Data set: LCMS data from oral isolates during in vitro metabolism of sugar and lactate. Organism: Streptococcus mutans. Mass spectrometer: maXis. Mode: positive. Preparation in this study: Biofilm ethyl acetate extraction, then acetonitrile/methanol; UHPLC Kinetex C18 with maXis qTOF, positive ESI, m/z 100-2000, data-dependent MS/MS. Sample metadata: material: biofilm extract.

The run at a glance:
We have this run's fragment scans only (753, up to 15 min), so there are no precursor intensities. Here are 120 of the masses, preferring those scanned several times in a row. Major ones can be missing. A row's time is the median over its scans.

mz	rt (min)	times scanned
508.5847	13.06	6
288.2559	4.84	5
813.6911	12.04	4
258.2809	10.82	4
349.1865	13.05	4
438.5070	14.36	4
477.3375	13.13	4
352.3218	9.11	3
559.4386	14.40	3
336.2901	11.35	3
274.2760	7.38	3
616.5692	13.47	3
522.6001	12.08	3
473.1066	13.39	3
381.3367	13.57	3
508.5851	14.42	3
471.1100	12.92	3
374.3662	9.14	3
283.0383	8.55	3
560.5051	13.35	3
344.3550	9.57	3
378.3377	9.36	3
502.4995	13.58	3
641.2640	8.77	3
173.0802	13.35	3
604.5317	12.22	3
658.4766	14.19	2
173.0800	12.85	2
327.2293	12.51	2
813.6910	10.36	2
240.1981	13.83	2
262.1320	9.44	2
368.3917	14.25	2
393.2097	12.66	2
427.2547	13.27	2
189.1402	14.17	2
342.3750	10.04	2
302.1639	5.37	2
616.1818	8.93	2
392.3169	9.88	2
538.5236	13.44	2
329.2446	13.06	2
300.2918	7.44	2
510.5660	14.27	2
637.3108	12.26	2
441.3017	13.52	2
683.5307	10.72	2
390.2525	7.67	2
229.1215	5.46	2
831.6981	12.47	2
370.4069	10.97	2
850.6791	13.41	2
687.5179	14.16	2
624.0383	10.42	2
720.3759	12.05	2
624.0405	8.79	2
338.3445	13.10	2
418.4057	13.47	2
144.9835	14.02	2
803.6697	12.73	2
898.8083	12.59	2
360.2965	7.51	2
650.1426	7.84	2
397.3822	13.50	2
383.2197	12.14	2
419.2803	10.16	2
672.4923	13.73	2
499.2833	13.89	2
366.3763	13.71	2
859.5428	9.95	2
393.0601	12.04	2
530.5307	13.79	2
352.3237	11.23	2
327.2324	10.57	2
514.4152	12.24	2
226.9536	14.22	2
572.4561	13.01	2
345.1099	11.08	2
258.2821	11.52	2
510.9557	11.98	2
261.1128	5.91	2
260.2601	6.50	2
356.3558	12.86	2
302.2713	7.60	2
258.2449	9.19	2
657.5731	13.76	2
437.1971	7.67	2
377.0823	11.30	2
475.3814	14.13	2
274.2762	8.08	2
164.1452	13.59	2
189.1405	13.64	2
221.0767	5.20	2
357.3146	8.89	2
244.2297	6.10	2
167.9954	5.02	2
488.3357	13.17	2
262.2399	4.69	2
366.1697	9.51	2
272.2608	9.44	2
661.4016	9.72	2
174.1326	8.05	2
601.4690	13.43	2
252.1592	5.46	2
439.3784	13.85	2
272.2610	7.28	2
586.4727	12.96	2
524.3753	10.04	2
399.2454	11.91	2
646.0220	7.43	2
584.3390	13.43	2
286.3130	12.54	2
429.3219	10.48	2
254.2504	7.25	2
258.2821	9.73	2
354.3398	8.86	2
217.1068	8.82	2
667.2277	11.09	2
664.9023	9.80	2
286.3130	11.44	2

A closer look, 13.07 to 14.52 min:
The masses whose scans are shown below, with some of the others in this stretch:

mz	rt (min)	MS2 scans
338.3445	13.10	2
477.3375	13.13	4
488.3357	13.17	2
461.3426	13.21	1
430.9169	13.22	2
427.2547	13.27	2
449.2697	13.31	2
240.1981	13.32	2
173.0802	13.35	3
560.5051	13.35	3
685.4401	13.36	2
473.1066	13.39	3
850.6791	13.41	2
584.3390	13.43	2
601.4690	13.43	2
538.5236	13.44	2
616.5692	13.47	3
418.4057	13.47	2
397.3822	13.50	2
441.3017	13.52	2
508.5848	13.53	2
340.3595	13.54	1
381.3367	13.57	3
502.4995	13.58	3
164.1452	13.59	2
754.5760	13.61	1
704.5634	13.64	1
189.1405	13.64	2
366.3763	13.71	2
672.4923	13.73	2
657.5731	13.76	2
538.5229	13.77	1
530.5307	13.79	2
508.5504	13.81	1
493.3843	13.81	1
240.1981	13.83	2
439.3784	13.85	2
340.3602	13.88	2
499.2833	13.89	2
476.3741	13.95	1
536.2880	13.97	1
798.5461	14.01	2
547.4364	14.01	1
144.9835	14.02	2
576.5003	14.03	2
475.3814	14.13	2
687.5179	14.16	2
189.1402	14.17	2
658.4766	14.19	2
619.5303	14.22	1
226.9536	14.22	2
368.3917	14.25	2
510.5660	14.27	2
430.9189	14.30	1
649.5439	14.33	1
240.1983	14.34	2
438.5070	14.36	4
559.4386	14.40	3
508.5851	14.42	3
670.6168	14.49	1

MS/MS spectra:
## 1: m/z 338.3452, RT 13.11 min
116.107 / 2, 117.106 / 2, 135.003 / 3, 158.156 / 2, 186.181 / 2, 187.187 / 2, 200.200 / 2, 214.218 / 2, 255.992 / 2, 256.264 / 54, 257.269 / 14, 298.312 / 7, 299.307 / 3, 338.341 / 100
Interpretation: Best ion formula, uncertain: C22H44NO+. A better scan would help confirm this. (p = 0.90).
Fragment ions: 338.341: C22H44NO+ precursor | 298.312: C19H40NO+ (C3H4 lost) | 256.264: C16H34NO+ (C6H10 lost)

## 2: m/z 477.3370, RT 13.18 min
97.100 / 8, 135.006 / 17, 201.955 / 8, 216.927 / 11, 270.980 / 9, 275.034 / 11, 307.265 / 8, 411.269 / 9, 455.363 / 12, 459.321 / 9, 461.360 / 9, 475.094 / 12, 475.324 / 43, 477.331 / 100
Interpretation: Precursor loses H2O to 459.321. Low-mass fragments fit 97.100 C7H13+. Ranked ion formulas (unconfirmed): C32H45O3+ 0.22. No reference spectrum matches.

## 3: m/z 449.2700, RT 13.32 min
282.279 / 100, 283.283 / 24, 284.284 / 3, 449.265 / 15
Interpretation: Likely formula C25H40N2OS2 ([M+H]+, ion C25H41N2OS2+). (p = 0.71).
Ranked candidates for C25H40N2OS2 [M+H]+: CCCCCCCCCCCCCCCC(=O)NCCSc1nc2ccccc2s1 (in silico) (0.21) | none of these (0.79)
Fragment ions: 449.265: C25H41N2OS2+ precursor | 282.279: C18H36NO+

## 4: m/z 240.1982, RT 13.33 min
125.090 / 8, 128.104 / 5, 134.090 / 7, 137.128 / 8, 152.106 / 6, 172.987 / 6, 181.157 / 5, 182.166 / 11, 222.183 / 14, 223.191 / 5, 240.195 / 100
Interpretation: Best ion formula, uncertain: C14H26NO2+. A better scan would help confirm this. (p = 0.71).
Fragment ions: 240.195: C14H26NO2+ precursor | 222.183: C14H24NO+ (H2O lost) | 181.157: C12H21O+ (C2H5NO lost) | 152.106: C9H14NO+ (C5H12O lost)

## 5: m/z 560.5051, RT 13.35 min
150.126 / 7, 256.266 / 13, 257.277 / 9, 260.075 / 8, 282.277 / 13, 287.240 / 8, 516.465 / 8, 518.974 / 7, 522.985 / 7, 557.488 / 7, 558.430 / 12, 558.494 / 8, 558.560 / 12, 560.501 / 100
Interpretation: The ion is C34H67NNaO3+. Another ion of the same compound would help confirm this.

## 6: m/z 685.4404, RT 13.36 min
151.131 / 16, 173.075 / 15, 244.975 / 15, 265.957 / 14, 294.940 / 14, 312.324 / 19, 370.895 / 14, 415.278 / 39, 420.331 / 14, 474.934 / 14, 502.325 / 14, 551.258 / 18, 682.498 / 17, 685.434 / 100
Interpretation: The ion is C42H63NaO4P+. Another ion of the same compound would help confirm this. Some main peaks are unassigned, so the spectrum may be mixed.

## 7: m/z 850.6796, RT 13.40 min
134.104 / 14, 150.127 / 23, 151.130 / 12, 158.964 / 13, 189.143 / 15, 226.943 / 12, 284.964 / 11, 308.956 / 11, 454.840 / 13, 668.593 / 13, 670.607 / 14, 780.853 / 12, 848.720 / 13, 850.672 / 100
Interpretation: Best ion formula, uncertain: C48H93NNaO9+. Another ion of the same compound would help confirm this.

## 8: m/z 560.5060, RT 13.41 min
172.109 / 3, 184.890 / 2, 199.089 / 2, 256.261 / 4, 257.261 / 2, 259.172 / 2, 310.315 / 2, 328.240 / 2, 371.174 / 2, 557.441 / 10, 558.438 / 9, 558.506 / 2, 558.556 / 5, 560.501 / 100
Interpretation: Best ion formula, uncertain: C34H67NNaO3+. Another ion of the same compound would help confirm this.

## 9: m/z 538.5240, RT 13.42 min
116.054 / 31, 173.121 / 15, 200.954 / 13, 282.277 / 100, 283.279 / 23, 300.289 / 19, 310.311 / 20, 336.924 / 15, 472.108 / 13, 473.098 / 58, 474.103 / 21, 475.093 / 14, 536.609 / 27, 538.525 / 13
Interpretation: Best ion formula, uncertain: C34H68NO3+. Some main peaks are unassigned, so the spectrum may be mixed.

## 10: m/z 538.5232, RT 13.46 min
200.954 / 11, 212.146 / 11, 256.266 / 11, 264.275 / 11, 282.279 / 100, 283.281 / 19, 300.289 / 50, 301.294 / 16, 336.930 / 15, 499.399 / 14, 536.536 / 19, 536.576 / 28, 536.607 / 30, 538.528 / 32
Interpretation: The ion is C34H68NO3+.

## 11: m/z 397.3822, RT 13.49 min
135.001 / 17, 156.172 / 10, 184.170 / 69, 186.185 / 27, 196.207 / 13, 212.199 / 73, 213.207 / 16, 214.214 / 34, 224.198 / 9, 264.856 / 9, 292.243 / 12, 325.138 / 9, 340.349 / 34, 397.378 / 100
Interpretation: Ranked ion formulas (unconfirmed): C24H49N2O2+ 0.21. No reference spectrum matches.

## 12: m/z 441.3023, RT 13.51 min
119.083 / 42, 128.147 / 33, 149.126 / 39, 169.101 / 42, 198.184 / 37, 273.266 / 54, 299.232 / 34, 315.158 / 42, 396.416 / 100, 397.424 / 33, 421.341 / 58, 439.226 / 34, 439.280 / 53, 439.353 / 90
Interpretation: Best ion formula, uncertain: C26H42NaO4+. Another ion of the same compound would help confirm this.

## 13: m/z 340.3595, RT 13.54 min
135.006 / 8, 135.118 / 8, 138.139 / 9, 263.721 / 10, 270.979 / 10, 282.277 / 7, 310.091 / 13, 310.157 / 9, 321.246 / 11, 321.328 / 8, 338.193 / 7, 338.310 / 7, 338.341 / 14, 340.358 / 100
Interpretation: The ion is C22H46NO+. A better scan would help confirm this.

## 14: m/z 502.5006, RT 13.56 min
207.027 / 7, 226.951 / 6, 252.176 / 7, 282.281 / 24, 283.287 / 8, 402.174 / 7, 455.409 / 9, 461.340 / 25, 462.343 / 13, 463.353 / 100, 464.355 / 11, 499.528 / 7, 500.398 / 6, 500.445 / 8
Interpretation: Best ion formula, uncertain: C32H65NNaO+. Another ion of the same compound would help confirm this. Some main peaks are unassigned, so the spectrum may be mixed.

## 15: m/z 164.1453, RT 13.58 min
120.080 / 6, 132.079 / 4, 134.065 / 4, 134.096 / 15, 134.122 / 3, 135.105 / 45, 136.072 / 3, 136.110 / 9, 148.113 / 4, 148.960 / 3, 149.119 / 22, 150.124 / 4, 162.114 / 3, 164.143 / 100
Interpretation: Likely formula C11H17N ([M+H]+, ion C11H18N+). A better scan would help confirm this. (p = 0.83).
Fragment ions: 164.143: C11H18N+ precursor | 148.113: C10H14N+ (CH4 lost) | 134.096: C9H12N+ (C2H6 lost) | 120.080: C8H10N+ (C3H8 lost)

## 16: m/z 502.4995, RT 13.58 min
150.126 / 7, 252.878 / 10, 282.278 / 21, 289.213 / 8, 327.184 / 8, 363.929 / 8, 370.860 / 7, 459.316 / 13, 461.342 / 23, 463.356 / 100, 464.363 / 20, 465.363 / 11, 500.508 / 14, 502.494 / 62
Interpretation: Best ion formula, uncertain: C32H65NNaO+. Another ion of the same compound would help confirm this. Some main peaks are unassigned, so the spectrum may be mixed.

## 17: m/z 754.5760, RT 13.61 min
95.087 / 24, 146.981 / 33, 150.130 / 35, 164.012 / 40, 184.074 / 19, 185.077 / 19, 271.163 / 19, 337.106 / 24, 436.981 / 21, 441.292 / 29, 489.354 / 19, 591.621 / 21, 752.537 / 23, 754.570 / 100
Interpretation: Best ion formula, uncertain: C41H82NNaO7P+.

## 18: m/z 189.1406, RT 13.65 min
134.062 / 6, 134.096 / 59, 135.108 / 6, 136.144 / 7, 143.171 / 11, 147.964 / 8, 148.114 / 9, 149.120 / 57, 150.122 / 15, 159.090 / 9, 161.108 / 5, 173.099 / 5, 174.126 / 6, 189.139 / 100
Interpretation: The ion is C12H17N2+. A better scan would help confirm this. (p = 0.96).
Fragment ions: 189.139: C12H17N2+ precursor | 161.108: C10H13N2+ (C2H4 lost) | 159.090: C10H11N2+ (C2H6 lost) | 134.096: C9H12N+ (C3H5N lost)

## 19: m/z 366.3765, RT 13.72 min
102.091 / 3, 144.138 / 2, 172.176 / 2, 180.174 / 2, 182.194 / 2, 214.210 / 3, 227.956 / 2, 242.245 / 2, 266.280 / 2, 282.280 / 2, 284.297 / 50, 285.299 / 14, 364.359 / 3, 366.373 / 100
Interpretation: [M+H]+ of C24H47NO; probably N-cyclohexyloctadecanamide, CCCCCCCCCCCCCCCCCC(=O)NC1CCCCC1 or a near isomer. (p = 0.74).
Fragment ions: 366.373: C24H48NO+ precursor | 284.297: C18H38NO+ (C6H10 lost) | 144.138: C8H18NO+ | 102.091: C5H12NO+

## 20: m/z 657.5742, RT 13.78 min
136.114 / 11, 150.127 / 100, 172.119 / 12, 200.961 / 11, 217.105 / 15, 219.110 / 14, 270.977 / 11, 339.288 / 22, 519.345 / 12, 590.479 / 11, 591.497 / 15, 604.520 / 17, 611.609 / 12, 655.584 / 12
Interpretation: Best ion formula, uncertain: C39H77O7+. A better scan would help confirm this. Some main peaks are unassigned, so the spectrum may be mixed.

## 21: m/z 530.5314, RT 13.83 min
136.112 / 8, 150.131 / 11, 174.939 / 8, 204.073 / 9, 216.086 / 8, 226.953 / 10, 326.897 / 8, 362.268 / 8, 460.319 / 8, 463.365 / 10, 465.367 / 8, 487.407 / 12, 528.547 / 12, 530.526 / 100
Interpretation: Best ion formula, uncertain: C34H69NNaO+. Another ion of the same compound would help confirm this.

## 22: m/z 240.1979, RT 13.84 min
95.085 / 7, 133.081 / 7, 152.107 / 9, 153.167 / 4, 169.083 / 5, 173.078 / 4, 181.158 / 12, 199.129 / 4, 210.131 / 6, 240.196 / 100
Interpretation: Best ion formula, uncertain: C14H26NO2+. A better scan would help confirm this.

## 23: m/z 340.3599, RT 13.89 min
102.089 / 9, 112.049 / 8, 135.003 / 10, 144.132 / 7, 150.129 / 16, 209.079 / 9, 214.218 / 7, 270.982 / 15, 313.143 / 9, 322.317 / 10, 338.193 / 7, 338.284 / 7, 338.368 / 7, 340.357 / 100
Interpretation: Best ion formula, uncertain: C22H46NO+. A better scan would help confirm this.

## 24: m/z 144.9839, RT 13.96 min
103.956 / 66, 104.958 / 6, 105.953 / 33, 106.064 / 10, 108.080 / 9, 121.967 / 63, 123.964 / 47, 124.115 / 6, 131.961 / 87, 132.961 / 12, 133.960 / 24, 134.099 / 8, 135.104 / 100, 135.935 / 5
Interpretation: Reads as inorganic or metal-containing ion. (p = 0.80)

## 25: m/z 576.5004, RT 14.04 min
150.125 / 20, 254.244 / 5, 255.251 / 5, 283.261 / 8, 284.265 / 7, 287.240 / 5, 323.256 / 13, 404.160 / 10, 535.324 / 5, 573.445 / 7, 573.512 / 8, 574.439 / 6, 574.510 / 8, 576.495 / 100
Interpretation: Best ion formula, uncertain: C34H67NNaO4+. Another ion of the same compound would help confirm this.

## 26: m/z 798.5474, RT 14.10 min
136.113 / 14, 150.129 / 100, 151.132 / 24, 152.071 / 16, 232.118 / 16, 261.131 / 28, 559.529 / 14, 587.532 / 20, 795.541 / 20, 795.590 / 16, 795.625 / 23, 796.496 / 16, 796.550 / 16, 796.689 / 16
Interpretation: Low-mass fragments fit 150.129 C10H16N+, 136.113 C9H14N+. No formula scored well. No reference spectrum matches.

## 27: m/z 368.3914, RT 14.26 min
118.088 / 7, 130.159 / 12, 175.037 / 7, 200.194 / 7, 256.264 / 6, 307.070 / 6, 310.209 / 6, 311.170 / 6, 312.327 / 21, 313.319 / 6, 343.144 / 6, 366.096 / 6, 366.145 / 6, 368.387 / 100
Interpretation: Best ion formula, uncertain: C24H50NO+. A better scan would help confirm this.

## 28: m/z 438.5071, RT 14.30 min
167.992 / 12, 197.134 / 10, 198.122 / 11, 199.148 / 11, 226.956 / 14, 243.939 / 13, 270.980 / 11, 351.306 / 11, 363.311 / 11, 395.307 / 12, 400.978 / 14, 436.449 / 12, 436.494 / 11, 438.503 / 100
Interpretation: Best ion formula, uncertain: C30H64N+. A better scan would help confirm this.

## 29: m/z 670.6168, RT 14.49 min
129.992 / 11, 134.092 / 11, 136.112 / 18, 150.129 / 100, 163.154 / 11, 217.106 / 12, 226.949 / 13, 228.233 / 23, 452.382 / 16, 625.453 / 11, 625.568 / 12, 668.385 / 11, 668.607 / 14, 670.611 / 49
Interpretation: Low-mass fragments fit 163.154 C6H19N4O+, 150.129 C10H16N+. No formula scored well. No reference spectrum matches.

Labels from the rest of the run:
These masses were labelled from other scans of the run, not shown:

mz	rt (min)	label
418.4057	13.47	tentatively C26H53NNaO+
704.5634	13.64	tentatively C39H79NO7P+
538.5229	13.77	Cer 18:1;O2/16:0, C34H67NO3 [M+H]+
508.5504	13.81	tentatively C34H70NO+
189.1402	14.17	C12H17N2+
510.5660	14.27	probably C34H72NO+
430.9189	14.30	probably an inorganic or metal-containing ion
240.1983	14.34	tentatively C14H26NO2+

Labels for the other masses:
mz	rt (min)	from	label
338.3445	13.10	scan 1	tentatively C22H44NO+
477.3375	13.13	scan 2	unknown
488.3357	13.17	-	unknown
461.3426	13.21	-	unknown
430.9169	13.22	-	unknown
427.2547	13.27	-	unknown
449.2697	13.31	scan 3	probably C25H40N2OS2 [M+H]+
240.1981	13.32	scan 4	tentatively C14H26NO2+
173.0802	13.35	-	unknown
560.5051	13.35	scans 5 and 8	probably C34H67NNaO3+
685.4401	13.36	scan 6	probably C42H63NaO4P+ (the spectrum may be mixed)
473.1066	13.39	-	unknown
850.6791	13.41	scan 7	tentatively C48H93NNaO9+
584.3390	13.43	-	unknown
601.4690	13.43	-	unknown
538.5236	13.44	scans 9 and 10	tentatively C34H68NO3+ (the spectrum may be mixed)
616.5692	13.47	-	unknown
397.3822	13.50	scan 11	unknown
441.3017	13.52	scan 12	tentatively C26H42NaO4+
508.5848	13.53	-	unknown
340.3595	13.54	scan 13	probably C22H46NO+
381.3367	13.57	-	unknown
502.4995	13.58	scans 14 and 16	tentatively C32H65NNaO+ (the spectrum may be mixed)
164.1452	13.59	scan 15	probably C11H17N [M+H]+
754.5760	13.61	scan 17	tentatively C41H82NNaO7P+
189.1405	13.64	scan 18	probably C12H17N2+
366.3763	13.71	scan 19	likely N-cyclohexyloctadecanamide or an isomer, C24H47NO [M+H]+, usually a lab contaminant
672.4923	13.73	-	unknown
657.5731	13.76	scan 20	tentatively C39H77O7+ (the spectrum may be mixed)
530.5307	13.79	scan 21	tentatively C34H69NNaO+
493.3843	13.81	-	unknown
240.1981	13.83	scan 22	tentatively C14H26NO2+
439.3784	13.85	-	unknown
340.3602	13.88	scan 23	tentatively C22H46NO+
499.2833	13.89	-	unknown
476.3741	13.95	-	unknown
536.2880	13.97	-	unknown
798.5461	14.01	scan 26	unknown
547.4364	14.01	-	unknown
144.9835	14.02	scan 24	probably an inorganic or metal-containing ion
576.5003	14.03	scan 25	tentatively C34H67NNaO4+
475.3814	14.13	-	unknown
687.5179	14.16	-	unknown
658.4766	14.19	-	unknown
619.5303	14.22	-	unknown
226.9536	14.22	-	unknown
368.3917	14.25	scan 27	tentatively C24H50NO+
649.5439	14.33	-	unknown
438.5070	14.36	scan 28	tentatively C30H64N+
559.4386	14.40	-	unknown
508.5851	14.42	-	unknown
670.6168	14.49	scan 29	unknown